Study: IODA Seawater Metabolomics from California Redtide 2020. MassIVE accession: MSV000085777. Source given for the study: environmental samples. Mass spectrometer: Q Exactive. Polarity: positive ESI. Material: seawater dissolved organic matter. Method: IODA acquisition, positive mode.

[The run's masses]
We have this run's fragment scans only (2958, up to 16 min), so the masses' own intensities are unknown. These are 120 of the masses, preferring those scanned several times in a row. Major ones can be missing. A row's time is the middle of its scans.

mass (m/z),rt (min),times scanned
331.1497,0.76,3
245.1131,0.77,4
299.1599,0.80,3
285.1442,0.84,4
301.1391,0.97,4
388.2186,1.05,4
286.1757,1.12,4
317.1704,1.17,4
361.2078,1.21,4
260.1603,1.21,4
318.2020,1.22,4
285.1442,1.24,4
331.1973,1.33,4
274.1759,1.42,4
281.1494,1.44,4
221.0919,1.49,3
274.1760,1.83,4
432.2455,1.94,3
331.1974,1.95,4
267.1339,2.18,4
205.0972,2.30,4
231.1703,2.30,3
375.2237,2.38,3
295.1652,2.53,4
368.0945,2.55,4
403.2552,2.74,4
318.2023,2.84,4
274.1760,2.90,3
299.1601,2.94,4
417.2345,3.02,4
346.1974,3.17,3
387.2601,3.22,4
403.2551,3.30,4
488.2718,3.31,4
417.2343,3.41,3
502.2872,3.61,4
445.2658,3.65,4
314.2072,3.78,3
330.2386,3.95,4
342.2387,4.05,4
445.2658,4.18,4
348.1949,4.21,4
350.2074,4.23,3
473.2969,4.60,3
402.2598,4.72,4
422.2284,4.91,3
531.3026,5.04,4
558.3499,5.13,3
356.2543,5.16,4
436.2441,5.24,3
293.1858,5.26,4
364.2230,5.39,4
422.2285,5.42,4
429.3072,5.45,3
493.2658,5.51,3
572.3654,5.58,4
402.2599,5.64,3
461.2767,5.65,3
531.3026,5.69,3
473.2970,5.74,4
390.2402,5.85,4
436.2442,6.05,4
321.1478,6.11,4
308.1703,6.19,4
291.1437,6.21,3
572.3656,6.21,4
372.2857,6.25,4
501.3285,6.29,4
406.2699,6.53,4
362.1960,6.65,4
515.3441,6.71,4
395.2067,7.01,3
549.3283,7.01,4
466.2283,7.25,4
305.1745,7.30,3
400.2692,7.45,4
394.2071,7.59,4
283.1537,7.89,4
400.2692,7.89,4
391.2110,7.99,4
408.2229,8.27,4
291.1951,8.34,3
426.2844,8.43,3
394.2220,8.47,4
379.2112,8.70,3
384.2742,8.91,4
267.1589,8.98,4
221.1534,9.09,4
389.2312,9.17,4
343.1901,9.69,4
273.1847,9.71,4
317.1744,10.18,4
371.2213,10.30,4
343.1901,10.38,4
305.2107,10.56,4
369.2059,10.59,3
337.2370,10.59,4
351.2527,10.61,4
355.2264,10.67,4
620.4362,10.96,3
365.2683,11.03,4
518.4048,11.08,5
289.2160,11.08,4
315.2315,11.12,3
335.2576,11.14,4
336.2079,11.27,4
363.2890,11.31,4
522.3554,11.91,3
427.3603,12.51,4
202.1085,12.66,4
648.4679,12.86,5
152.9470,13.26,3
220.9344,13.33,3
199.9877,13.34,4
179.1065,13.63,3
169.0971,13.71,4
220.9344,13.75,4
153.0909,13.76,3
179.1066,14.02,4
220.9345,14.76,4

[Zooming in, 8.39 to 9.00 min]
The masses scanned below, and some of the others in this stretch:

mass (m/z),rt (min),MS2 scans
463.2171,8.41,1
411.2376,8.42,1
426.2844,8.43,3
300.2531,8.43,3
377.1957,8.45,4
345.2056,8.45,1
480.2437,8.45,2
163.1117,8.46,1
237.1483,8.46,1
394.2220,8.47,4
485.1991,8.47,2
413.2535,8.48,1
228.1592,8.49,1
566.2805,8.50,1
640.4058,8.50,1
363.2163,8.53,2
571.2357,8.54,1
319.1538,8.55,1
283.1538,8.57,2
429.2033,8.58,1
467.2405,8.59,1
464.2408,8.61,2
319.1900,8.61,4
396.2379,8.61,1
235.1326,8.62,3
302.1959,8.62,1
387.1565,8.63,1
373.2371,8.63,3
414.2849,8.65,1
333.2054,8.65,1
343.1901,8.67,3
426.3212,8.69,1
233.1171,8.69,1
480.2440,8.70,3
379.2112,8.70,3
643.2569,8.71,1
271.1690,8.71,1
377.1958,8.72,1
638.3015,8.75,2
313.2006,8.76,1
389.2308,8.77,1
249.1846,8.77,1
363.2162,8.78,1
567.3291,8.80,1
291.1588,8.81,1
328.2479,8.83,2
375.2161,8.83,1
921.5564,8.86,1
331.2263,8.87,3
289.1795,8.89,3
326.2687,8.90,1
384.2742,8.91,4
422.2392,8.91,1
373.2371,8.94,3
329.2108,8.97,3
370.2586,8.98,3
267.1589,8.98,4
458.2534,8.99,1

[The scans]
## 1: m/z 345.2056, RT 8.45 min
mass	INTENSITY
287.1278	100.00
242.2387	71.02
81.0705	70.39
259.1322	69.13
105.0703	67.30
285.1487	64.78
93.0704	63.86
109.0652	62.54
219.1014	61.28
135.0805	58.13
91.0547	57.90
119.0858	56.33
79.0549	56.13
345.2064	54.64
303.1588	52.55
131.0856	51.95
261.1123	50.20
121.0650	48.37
Ion C21H29O4+, likely [M+H]+ of C21H28O4; structure open. (p = 0.78).
Peaks:
- 345.2064 precursor
- 303.1588 C18H23O4+ (loss of C3H6)
- 287.1278 C17H19O4+ (loss of C4H10)
- 285.1487 C18H21O3+ (loss of C3H8O)
- 261.1123 C15H17O4+ (loss of C6H12)
- 259.1322 C16H19O3+ (loss of C5H10O)
- 219.1014 C13H15O3+ (loss of C8H14O)
- 135.0805 C9H11O+
- 131.0856 C10H11+
- 121.0650 C8H9O+
- 119.0858 C9H11+
- 109.0652 C7H9O+
- 105.0703 C8H9+
- 93.0704 C7H9+
- 91.0547 C7H7+
- 81.0705 C6H9+
- 79.0549 C6H7+

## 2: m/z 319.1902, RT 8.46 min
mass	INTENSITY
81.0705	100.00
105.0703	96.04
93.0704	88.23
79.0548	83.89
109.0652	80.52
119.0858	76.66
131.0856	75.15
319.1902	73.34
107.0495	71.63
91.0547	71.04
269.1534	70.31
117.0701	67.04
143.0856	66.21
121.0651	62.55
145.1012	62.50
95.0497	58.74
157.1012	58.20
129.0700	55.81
Tentatively the lipid FA 18:6;O2 methyl ester (C19H26O4, [M+H]+). (p = 0.51).
Peaks:
- 319.1902 precursor
- 269.1534 C18H21O2+
- 157.1012 C12H13+ (loss of C7H14O4)
- 145.1012 C11H13+ (loss of C8H14O4)
- 143.0856 C11H11+ (loss of C8H16O4)
- 131.0856 C10H11+ (loss of C9H16O4)
- 129.0700 C10H9+ (loss of C9H18O4)
- 121.0651 C8H9O+ (loss of C11H18O3)
- 119.0858 C9H11+
- 117.0701 C9H9+
- 109.0652 C7H9O+
- 107.0495 C7H7O+
- 105.0703 C8H9+
- 95.0497 C6H7O+
- 93.0704 C7H9+
- 91.0547 C7H7+
- 81.0705 C6H9+
- 79.0548 C6H7+

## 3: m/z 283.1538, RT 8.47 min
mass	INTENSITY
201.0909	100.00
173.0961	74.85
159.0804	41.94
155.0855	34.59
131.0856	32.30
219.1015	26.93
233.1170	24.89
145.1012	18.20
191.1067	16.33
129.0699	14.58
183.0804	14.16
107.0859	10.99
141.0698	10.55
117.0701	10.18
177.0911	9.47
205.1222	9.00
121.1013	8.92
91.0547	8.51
Ion C15H23O5+, likely [M+H]+ of C15H22O5; structure open. (p = 0.89).
Peaks:
- 233.1170 C14H17O3+
- 219.1015 C13H15O3+
- 205.1222 C13H17O2+ (loss of C2H6O3)
- 201.0909 C13H13O2+
- 191.1067 C12H15O2+ (loss of C3H8O3)
- 183.0804 C13H11O+
- 177.0911 C11H13O2+ (loss of C4H10O3)
- 173.0961 C12H13O+
- 155.0855 C12H11+
- 145.1012 C11H13+ (loss of C4H10O5)
- 141.0698 C11H9+
- 131.0856 C10H11+ (loss of C5H12O5)
- 129.0699 C10H9+
- 121.1013 C9H13+ (loss of C6H10O5)
- 117.0701 C9H9+ (loss of C6H14O5)
- 107.0859 C8H11+ (loss of C7H12O5)
- 91.0547 C7H7+ (loss of C8H16O5)

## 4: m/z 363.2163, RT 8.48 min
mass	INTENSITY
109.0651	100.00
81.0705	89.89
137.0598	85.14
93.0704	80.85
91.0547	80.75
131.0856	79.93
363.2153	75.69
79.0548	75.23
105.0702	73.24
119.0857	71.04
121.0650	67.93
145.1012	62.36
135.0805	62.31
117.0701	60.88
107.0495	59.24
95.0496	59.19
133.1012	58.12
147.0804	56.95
Ion C21H31O5+, likely [M+H]+ of C21H30O5; structure open. (p = 0.75).
Peaks:
- 363.2153 precursor
- 147.0804 C10H11O+
- 145.1012 C11H13+
- 137.0598 C8H9O2+
- 135.0805 C9H11O+
- 133.1012 C10H13+
- 131.0856 C10H11+
- 121.0650 C8H9O+
- 119.0857 C9H11+
- 117.0701 C9H9+
- 109.0651 C7H9O+
- 107.0495 C7H7O+
- 105.0702 C8H9+
- 95.0496 C6H7O+
- 93.0704 C7H9+
- 91.0547 C7H7+
- 81.0705 C6H9+
- 79.0548 C6H7+

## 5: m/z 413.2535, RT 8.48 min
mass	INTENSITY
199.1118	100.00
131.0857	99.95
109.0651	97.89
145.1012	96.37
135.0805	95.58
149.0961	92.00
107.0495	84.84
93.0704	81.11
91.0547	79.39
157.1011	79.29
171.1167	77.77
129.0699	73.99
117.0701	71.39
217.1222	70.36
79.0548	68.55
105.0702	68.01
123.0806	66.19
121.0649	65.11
Best ion formula, uncertain: C22H37O7+. This ion alone may not settle the call. (p = 0.69).
Peaks:
- 217.1222 C14H17O2+
- 199.1118 C14H15O+
- 171.1167 C13H15+
- 157.1011 C12H13+
- 149.0961 C10H13O+
- 145.1012 C11H13+
- 135.0805 C9H11O+
- 131.0857 C10H11+
- 129.0699 C10H9+
- 123.0806 C8H11O+
- 121.0649 C8H9O+
- 117.0701 C9H9+
- 109.0651 C7H9O+
- 107.0495 C7H7O+
- 105.0702 C8H9+
- 93.0704 C7H9+
- 91.0547 C7H7+
- 79.0548 C6H7+

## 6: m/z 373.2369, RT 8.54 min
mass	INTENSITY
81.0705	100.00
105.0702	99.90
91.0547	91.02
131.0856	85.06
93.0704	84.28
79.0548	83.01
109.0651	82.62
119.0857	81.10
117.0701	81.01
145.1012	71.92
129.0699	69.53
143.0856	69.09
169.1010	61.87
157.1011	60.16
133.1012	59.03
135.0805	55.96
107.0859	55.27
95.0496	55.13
[M+H]+ of C23H32O4; a weak lead is Prorenoate, CC12CCC(=O)C=C1C1CC1C1C2CCC2(C)C1CCC2(O)CCC(=O)O or something close to it. (p = 0.50).
Peaks:
- 169.1010 C13H13+
- 157.1011 C12H13+
- 145.1012 C11H13+
- 143.0856 C11H11+
- 135.0805 C9H11O+
- 133.1012 C10H13+
- 131.0856 C10H11+
- 129.0699 C10H9+
- 119.0857 C9H11+
- 117.0701 C9H9+
- 109.0651 C7H9O+
- 107.0859 C8H11+
- 105.0702 C8H9+
- 95.0496 C6H7O+
- 93.0704 C7H9+
- 91.0547 C7H7+
- 81.0705 C6H9+
- 79.0548 C6H7+
Possible structures for C23H32O4 [M+H]+ (probability):
- 0.16 Prorenoate, CC12CCC(=O)C=C1C1CC1C1C2CCC2(C)C1CCC2(O)CCC(=O)O
- 0.06 CCC=CCC(O)C=CC=CCC=CC=CC(C=O)CC=CCCOC=O
- 0.78 not listed

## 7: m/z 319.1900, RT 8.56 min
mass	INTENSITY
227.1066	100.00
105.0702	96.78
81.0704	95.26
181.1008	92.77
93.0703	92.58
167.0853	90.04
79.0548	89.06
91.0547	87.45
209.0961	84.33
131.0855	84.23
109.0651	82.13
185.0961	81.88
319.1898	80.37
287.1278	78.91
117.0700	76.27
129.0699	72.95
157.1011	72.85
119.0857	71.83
Composition C19H27O4+; not identified further. (p = 1.00).
Peaks:
- 319.1898 precursor
- 185.0961 C13H13O+ (loss of C6H14O3)
- 167.0853 C13H11+
- 157.1011 C12H13+ (loss of C7H14O4)
- 131.0855 C10H11+ (loss of C9H16O4)
- 129.0699 C10H9+ (loss of C9H18O4)
- 119.0857 C9H11+
- 117.0700 C9H9+
- 109.0651 C7H9O+
- 105.0702 C8H9+
- 93.0703 C7H9+
- 91.0547 C7H7+
- 81.0704 C6H9+
- 79.0548 C6H7+

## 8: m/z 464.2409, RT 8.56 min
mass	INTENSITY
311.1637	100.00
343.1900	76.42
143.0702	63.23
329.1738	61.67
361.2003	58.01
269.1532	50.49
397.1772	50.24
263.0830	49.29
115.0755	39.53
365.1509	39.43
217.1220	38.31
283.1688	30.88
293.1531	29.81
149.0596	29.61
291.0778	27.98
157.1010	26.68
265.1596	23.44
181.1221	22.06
Best ion formula, uncertain: C23H39KNO6+. This ion alone may not settle the call. (p = 0.64).
Peaks:
- 397.1772 C22H30KO4+
- 365.1509 C21H26KO3+
- 361.2003 C21H29O5+
- 343.1900 C21H27O4+
- 329.1738 C15H30KO5+ (loss of C8H9NO)
- 311.1637 C20H23O3+
- 293.1531 C20H21O2+
- 217.1220 C14H17O2+
- 181.1221 C11H17O2+
- 157.1010 C12H13+
- 149.0596 C9H9O2+
- 143.0702 C7H11O3+
- 115.0755 C6H11O2+

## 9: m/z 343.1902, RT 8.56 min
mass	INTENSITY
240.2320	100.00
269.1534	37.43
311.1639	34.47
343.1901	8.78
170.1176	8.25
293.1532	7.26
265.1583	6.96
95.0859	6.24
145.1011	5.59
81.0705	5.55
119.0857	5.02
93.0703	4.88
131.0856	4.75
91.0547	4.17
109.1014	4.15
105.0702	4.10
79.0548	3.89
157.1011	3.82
Best ion formula, uncertain: C21H27O4+. Some main peaks are unassigned, so the spectrum may be mixed.

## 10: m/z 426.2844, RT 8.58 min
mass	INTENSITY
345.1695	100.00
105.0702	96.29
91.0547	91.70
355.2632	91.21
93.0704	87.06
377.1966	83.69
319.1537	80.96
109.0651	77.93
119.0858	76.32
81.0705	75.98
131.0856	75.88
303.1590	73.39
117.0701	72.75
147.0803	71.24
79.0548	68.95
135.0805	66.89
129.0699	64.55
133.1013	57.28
Ion C23H40NO6+, likely [M+NH4]+ of C23H36O6; structure open. (p = 0.84).
Peaks:
- 147.0803 C10H11O+
- 135.0805 C9H11O+
- 133.1013 C10H13+
- 131.0856 C10H11+
- 129.0699 C10H9+
- 119.0858 C9H11+
- 117.0701 C9H9+
- 109.0651 C7H9O+
- 105.0702 C8H9+
- 93.0704 C7H9+
- 91.0547 C7H7+
- 81.0705 C6H9+
- 79.0548 C6H7+
Possible structures for C23H36O6 [M+NH4]+ (probability):
- 0.19 CCC=CCC=CCC(O)C1CC(O)C(C=CC(O)CC=CCCC(=O)OC)O1
- 0.03 CCC=CCC(O)C=CC(C(O)CO)C(CC=CCC=CCCC(=O)O)C(C)=O
- 0.78 not listed

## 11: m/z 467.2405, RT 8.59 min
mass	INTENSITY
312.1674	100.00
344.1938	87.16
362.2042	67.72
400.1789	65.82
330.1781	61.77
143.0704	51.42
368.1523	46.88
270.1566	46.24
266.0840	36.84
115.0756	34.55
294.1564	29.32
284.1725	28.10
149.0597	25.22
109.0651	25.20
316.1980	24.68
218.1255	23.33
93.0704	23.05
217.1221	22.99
Small ions: 143.0704 C7H11O3+, 115.0756 C6H11O2+, 109.0651 C7H9O+, 93.0704 C7H9+.

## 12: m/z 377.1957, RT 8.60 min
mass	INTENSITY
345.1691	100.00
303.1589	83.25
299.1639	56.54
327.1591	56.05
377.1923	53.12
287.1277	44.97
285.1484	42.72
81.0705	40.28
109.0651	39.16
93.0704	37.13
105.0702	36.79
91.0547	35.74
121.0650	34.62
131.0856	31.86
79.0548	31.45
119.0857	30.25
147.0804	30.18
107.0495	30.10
Ranked ion formulas (unconfirmed): C21H29O6+, score 0.83. If right, neutral C21H28O6, [M+H]+. Under C21H29O6+: assigned ions: 345.1691 C20H25O5+, 327.1591 C20H23O4+, 303.1589 C18H23O4+, 299.1639 C19H23O3+, 287.1277 C17H19O4+, 285.1484 C18H21O3+, 147.0804 C10H11O+, 131.0856 C10H11+, 121.0650 C8H9O+, 119.0857 C9H11+, 109.0651 C7H9O+, 107.0495 C7H7O+, 105.0702 C8H9+, 93.0704 C7H9+, 91.0547 C7H7+, 81.0705 C6H9+, 79.0548 C6H7+. Losses from the precursor: CH4O to 345.1691.

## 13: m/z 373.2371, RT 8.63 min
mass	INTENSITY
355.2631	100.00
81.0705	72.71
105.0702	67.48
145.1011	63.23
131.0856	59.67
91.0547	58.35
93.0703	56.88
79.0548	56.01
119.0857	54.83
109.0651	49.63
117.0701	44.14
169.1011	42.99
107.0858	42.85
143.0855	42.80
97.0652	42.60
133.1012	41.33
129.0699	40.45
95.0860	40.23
Ion C23H33O4+, likely [M+H]+ of C23H32O4; structure open. (p = 0.86).
Peaks:
- 169.1011 C13H13+
- 145.1011 C11H13+
- 143.0855 C11H11+
- 133.1012 C10H13+
- 131.0856 C10H11+
- 129.0699 C10H9+
- 119.0857 C9H11+
- 117.0701 C9H9+
- 109.0651 C7H9O+
- 107.0858 C8H11+
- 105.0702 C8H9+
- 97.0652 C6H9O+
- 95.0860 C7H11+
- 93.0703 C7H9+
- 91.0547 C7H7+
- 81.0705 C6H9+
- 79.0548 C6H7+
Possible structures for C23H32O4 [M+H]+ (probability):
- 0.23 Prorenoate, CC12CCC(=O)C=C1C1CC1C1C2CCC2(C)C1CCC2(O)CCC(=O)O
- 0.77 not listed

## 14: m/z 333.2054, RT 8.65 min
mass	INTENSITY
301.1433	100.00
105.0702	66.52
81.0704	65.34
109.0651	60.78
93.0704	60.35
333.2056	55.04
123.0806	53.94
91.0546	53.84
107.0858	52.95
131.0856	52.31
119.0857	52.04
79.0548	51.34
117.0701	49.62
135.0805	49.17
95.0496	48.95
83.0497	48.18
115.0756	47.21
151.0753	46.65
Composition C20H29O4+; not identified further. (p = 1.00).
Peaks:
- 333.2056 precursor
- 151.0753 C9H11O2+ (loss of C11H18O2)
- 135.0805 C9H11O+ (loss of C11H18O3)
- 131.0856 C10H11+
- 123.0806 C8H11O+
- 119.0857 C9H11+
- 117.0701 C9H9+
- 115.0756 C6H11O2+
- 109.0651 C7H9O+
- 107.0858 C8H11+
- 105.0702 C8H9+
- 95.0496 C6H7O+
- 93.0704 C7H9+
- 91.0546 C7H7+
- 83.0497 C5H7O+
- 81.0704 C6H9+
- 79.0548 C6H7+

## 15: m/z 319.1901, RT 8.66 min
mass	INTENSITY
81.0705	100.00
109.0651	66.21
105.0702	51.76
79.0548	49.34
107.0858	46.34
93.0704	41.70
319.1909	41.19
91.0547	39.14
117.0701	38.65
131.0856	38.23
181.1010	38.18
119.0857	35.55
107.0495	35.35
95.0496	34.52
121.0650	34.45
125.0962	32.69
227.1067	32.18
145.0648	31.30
Ion C19H27O4+, likely [M+H]+ of C19H26O4; structure open. (p = 0.84).
Peaks:
- 319.1909 precursor
- 145.0648 C10H9O+ (loss of C9H18O3)
- 131.0856 C10H11+ (loss of C9H16O4)
- 125.0962 C8H13O+ (loss of C11H14O3)
- 121.0650 C8H9O+ (loss of C11H18O3)
- 119.0857 C9H11+
- 117.0701 C9H9+
- 109.0651 C7H9O+
- 107.0858 C8H11+
- 107.0495 C7H7O+
- 105.0702 C8H9+
- 95.0496 C6H7O+
- 93.0704 C7H9+
- 91.0547 C7H7+
- 81.0705 C6H9+
- 79.0548 C6H7+

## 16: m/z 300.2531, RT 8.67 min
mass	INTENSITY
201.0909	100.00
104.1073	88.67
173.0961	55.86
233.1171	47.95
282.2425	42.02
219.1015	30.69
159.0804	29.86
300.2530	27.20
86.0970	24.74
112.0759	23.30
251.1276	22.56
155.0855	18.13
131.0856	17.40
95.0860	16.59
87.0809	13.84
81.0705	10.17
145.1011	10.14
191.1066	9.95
Losses from the precursor: H2O to 282.2425. Small ions: 112.0759 C6H10NO+, 104.1073 C5H14NO+, 95.0860 C7H11+, 87.0809 C5H11O+, 86.0970 C5H12N+, 81.0705 C6H9+. Commonly read as 104.1073 (choline), 86.0970 (leucine or isoleucine immonium), though other structures fit.

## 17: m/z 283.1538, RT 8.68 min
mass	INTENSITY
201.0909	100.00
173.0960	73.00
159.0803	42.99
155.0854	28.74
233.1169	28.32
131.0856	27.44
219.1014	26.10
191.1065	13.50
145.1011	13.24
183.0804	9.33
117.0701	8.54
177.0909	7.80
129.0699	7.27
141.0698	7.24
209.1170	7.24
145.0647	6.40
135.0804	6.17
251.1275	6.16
Ion C15H23O5+, likely [M+H]+ of C15H22O5; structure open. (p = 0.89).
Peaks:
- 251.1275 C14H19O4+ (loss of CH4O)
- 233.1169 C14H17O3+
- 219.1014 C13H15O3+
- 209.1170 C12H17O3+ (loss of C3H6O2)
- 201.0909 C13H13O2+
- 191.1065 C12H15O2+ (loss of C3H8O3)
- 183.0804 C13H11O+
- 177.0909 C11H13O2+ (loss of C4H10O3)
- 173.0960 C12H13O+
- 155.0854 C12H11+
- 145.1011 C11H13+ (loss of C4H10O5)
- 145.0647 C10H9O+
- 141.0698 C11H9+
- 135.0804 C9H11O+ (loss of C6H12O4)
- 131.0856 C10H11+ (loss of C5H12O5)
- 129.0699 C10H9+
- 117.0701 C9H9+ (loss of C6H14O5)

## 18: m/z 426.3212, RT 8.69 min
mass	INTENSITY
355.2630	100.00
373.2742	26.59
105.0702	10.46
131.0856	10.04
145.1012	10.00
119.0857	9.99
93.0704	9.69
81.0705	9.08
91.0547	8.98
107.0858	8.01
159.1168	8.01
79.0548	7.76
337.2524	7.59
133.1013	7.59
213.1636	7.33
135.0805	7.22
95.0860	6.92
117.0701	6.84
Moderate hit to cholic acid, CC(CCC(=O)O)C1CCC2C3C(O)CC4CC(O)CCC4(C)C3CC(O)C12C; C24H40O5 as [M+NH4]+. The formula is firmer than the structure. Compound class: Lipids and lipid-like molecules > Steroids and steroid derivatives.
Peaks:
- 373.2742 C24H37O3+ (loss of 2 H2O + NH3)
- 355.2630 C24H35O2+
- 337.2524 C24H33O+
- 213.1636 C16H21+
- 159.1168 C12H15+
- 145.1012 C11H13+
- 133.1013 C10H13+
- 131.0856 C10H11+
- 119.0857 C9H11+
- 107.0858 C8H11+
- 105.0702 C8H9+
- 95.0860 C7H11+
- 93.0704 C7H9+
- 91.0547 C7H7+
- 81.0705 C6H9+
- 79.0548 C6H7+

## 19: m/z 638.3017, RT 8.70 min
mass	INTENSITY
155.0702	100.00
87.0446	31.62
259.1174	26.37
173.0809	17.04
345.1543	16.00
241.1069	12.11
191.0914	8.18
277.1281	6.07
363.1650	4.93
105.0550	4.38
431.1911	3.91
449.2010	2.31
Likely CC(O)CC(=O)OC(C)CC(=O)OC(C)CC(=O)OC(C)CC(=O)OC(C)CC(=O)OC(C)CC(=O)OC(C)CC(=O)O (C28H44O15, [M+NH4]+). (p = 0.75). Likely class: Carboxylic acids and derivatives.
Peaks:
- 363.1650 C16H27O9+
- 345.1543 C16H25O8+
- 277.1281 C12H21O7+
- 259.1174 C12H19O6+
- 241.1069 C12H17O5+
- 191.0914 C8H15O5+
- 173.0809 C8H13O4+
- 155.0702 C8H11O3+
- 105.0550 C4H9O3+
- 87.0446 C4H7O2+
Possible structures for C28H44O15 [M+NH4]+ (probability):
- 0.75 CC(O)CC(=O)OC(C)CC(=O)OC(C)CC(=O)OC(C)CC(=O)OC(C)CC(=O)OC(C)CC(=O)OC(C)CC(=O)O
- 0.25 not listed

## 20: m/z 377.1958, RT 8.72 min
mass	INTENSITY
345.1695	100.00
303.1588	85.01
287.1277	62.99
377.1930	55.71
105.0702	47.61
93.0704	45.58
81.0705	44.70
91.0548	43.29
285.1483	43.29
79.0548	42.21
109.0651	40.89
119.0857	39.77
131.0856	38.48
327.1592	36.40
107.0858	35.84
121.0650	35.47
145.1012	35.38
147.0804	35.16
Ranked ion formulas (unconfirmed): C21H29O6+, score 0.90. If right, neutral C21H28O6, [M+H]+. Under C21H29O6+: assigned product ions: 345.1695 C20H25O5+, 327.1592 C20H23O4+, 303.1588 C18H23O4+, 287.1277 C17H19O4+, 285.1483 C18H21O3+, 147.0804 C10H11O+, 145.1012 C11H13+, 131.0856 C10H11+, 121.0650 C8H9O+, 119.0857 C9H11+, 109.0651 C7H9O+, 107.0858 C8H11+, 105.0702 C8H9+, 93.0704 C7H9+, 91.0548 C7H7+, 81.0705 C6H9+, 79.0548 C6H7+. Losses from the precursor: CH4O to 345.1695.

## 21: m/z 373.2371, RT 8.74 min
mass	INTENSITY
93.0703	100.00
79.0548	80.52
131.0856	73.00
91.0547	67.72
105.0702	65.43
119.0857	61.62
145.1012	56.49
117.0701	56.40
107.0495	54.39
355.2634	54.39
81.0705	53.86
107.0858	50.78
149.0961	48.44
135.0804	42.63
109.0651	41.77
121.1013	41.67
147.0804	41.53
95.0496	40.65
[M+H]+ of C23H32O4; a weak lead is Prorenoate, CC12CCC(=O)C=C1C1CC1C1C2CCC2(C)C1CCC2(O)CCC(=O)O or something close to it. (p = 0.50).
Peaks:
- 149.0961 C10H13O+
- 147.0804 C10H11O+
- 145.1012 C11H13+
- 135.0804 C9H11O+
- 131.0856 C10H11+
- 121.1013 C9H13+
- 119.0857 C9H11+
- 117.0701 C9H9+
- 109.0651 C7H9O+
- 107.0858 C8H11+
- 107.0495 C7H7O+
- 105.0702 C8H9+
- 95.0496 C6H7O+
- 93.0703 C7H9+
- 91.0547 C7H7+
- 81.0705 C6H9+
- 79.0548 C6H7+
Possible structures for C23H32O4 [M+H]+ (probability):
- 0.16 Prorenoate, CC12CCC(=O)C=C1C1CC1C1C2CCC2(C)C1CCC2(O)CCC(=O)O
- 0.06 CCC=CCC(O)C=CC=CCC=CC=CC(C=O)CC=CCCOC=O
- 0.78 not listed

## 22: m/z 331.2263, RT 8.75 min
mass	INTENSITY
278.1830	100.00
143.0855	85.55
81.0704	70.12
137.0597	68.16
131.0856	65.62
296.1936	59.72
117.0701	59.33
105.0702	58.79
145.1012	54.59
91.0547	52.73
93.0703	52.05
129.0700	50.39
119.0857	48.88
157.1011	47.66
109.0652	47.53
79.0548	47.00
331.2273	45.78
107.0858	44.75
Ion C21H31O3+, likely [M+H]+ of C21H30O3; structure open. (p = 0.84).
Peaks:
- 331.2273 precursor
- 157.1011 C12H13+ (loss of C9H18O3)
- 145.1012 C11H13+ (loss of C10H18O3)
- 143.0855 C11H11+ (loss of C10H20O3)
- 137.0597 C8H9O2+ (loss of C13H22O)
- 131.0856 C10H11+
- 129.0700 C10H9+
- 119.0857 C9H11+
- 117.0701 C9H9+
- 109.0652 C7H9O+
- 107.0858 C8H11+
- 105.0702 C8H9+
- 93.0703 C7H9+
- 91.0547 C7H7+
- 81.0704 C6H9+
- 79.0548 C6H7+

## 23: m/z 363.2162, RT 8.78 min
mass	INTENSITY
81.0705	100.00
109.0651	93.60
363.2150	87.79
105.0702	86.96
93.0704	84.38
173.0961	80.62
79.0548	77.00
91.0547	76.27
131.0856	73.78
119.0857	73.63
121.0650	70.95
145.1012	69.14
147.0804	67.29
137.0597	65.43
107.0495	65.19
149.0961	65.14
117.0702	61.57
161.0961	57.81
Ion C21H31O5+, likely [M+H]+ of C21H30O5; structure open. (p = 0.75).
Peaks:
- 363.2150 precursor
- 173.0961 C12H13O+ (loss of C9H18O4)
- 161.0961 C11H13O+
- 149.0961 C10H13O+
- 147.0804 C10H11O+
- 145.1012 C11H13+
- 137.0597 C8H9O2+
- 131.0856 C10H11+
- 121.0650 C8H9O+
- 119.0857 C9H11+
- 117.0702 C9H9+
- 109.0651 C7H9O+
- 107.0495 C7H7O+
- 105.0702 C8H9+
- 93.0704 C7H9+
- 91.0547 C7H7+
- 81.0705 C6H9+
- 79.0548 C6H7+

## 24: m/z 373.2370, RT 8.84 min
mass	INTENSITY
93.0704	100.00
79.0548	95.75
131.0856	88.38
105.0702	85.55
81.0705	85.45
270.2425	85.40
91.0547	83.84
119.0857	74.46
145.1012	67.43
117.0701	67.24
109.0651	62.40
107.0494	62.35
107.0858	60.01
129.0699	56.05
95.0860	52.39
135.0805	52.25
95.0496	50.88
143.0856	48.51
Ion C23H33O4+, likely [M+H]+ of C23H32O4; structure open. (p = 0.79).
Peaks:
- 145.1012 C11H13+
- 143.0856 C11H11+
- 135.0805 C9H11O+
- 131.0856 C10H11+
- 129.0699 C10H9+
- 119.0857 C9H11+
- 117.0701 C9H9+
- 109.0651 C7H9O+
- 107.0858 C8H11+
- 107.0494 C7H7O+
- 105.0702 C8H9+
- 95.0860 C7H11+
- 95.0496 C6H7O+
- 93.0704 C7H9+
- 91.0547 C7H7+
- 81.0705 C6H9+
- 79.0548 C6H7+
Possible structures for C23H32O4 [M+H]+ (probability):
- 0.16 Prorenoate, CC12CCC(=O)C=C1C1CC1C1C2CCC2(C)C1CCC2(O)CCC(=O)O
- 0.06 CCC=CCC(O)C=CC=CCC=CC=CC(C=O)CC=CCCOC=O
- 0.78 not listed

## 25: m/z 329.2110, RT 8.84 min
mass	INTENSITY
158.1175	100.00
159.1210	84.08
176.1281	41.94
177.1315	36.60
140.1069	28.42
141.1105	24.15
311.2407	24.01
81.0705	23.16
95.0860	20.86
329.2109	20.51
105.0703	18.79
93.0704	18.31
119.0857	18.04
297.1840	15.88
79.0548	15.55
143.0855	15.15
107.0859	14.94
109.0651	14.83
Small ions: 143.0855 C11H11+, 140.1069 C8H14NO+, 119.0857 C9H11+, 109.0651 C7H9O+, 107.0859 C8H11+, 105.0703 C8H9+, 95.0860 C7H11+, 93.0704 C7H9+, 81.0705 C6H9+, 79.0548 C6H7+.

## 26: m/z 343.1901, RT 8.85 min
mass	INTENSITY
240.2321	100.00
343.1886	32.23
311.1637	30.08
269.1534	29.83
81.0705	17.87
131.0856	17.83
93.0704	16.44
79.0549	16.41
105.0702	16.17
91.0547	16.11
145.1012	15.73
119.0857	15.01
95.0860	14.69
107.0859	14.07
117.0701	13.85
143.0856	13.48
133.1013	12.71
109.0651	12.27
Best ion formula, uncertain: C21H27O4+. (p = 0.59).
Peaks:
- 343.1886 precursor
- 311.1637 C20H23O3+ (loss of CH4O)
- 269.1534 C18H21O2+ (loss of C3H6O2)
- 145.1012 C11H13+ (loss of C10H14O4)
- 143.0856 C11H11+
- 133.1013 C10H13+
- 131.0856 C10H11+
- 119.0857 C9H11+
- 117.0701 C9H9+
- 109.0651 C7H9O+
- 107.0859 C8H11+
- 105.0702 C8H9+
- 95.0860 C7H11+
- 93.0704 C7H9+
- 91.0547 C7H7+
- 81.0705 C6H9+
- 79.0549 C6H7+

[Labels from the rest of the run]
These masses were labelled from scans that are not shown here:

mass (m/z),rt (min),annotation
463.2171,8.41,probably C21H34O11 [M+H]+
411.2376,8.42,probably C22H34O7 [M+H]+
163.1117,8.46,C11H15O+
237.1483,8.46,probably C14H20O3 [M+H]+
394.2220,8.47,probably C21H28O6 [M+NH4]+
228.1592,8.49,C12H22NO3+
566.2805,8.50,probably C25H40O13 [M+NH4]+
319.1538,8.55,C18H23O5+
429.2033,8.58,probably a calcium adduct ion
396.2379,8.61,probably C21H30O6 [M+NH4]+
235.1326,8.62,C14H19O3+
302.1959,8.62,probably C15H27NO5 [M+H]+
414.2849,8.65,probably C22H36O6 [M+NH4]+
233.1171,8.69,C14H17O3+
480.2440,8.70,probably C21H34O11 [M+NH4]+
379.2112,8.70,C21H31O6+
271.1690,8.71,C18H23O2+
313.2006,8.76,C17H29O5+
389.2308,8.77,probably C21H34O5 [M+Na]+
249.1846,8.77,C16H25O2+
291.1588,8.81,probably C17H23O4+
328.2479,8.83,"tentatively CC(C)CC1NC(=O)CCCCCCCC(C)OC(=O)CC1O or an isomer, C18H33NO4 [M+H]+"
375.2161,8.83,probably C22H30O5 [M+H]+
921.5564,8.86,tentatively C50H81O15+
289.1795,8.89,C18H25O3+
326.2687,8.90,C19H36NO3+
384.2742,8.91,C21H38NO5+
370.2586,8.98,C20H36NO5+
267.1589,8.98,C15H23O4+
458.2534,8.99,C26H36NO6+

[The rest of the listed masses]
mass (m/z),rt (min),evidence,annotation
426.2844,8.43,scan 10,probably C23H36O6 [M+NH4]+
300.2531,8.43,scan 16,no label
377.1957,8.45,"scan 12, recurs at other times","no label (perhaps background, or a peak's tail)"
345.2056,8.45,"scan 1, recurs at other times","probably C21H28O4 [M+H]+ (perhaps background, or a peak's tail)"
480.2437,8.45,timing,probably [M+NH4]+ of the molecule that gives 463.2171 (C21H34O11)
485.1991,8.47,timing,probably [M+Na]+ of the molecule that gives 463.2171 (C21H34O11)
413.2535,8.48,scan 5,tentatively C22H37O7+
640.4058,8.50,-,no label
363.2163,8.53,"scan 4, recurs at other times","probably C21H30O5 [M+H]+ (perhaps background, or a peak's tail)"
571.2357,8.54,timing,probably [M+Na]+ of the molecule that gives 566.2805 (C25H40O13)
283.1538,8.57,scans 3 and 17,probably C15H22O5 [M+H]+
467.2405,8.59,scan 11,no label
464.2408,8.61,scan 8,tentatively C23H39KNO6+
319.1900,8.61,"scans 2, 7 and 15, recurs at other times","tentatively FA 18:6;O2 methyl ester, C19H26O4 [M+H]+ (perhaps background, or a peak's tail)"
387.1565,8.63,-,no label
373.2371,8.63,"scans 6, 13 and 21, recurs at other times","tentatively Prorenoate or an isomer, C23H32O4 [M+H]+ (perhaps background, or a peak's tail)"
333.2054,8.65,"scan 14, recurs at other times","C20H29O4+ (perhaps background, or a peak's tail)"
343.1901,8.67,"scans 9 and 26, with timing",probably [M+H-2H2O]+ of the molecule that gives 396.2379 (C21H30O6)
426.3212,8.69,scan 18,"tentatively cholic acid or an isomer, C24H40O5 [M+NH4]+"
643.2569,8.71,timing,"probably [M+Na]+ of the molecule that gives 638.3015 (C28H44O15), usually a lab contaminant"
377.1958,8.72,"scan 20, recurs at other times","no label (perhaps background, or a peak's tail)"
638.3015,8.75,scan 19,"likely CC(O)CC(=O)OC(C)CC(=O)OC(C)CC(=O)OC(C)CC(=O)OC(C)CC(=O)OC(C)CC(=O)OC(C)CC(=O)O, C28H44O15 [M+NH4]+, usually a lab contaminant"
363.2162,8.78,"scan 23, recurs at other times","probably C21H30O5 [M+H]+ (perhaps background, or a peak's tail)"
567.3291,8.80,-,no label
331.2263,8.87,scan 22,probably C21H30O3 [M+H]+
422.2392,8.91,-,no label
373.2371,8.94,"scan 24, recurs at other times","probably C23H32O4 [M+H]+ (perhaps background, or a peak's tail)"
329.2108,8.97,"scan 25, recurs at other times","no label (perhaps background, or a peak's tail)"

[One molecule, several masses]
- At 8.41 min, 3 masses probably come from one molecule, C21H34O11: 463.2171 [M+H]+, 485.1991 [M+Na]+ and 480.2437 [M+NH4]+.
- At 8.50 min, 2 masses probably come from one molecule, C25H40O13: 566.2805 [M+NH4]+ and 571.2357 [M+Na]+.
- At 8.61 min, 2 masses probably come from one molecule, C21H30O6: 396.2379 [M+NH4]+ and 343.1901 [M+H-2H2O]+.
- At 8.75 min, 2 masses probably come from one molecule, likely CC(O)CC(=O)OC(C)CC(=O)OC(C)CC(=O)OC(C)CC(=O)OC(C)CC(=O)OC(C)CC(=O)OC(C)CC(=O)O (C28H44O15), usually a lab contaminant: 638.3015 [M+NH4]+ and 643.2569 [M+Na]+.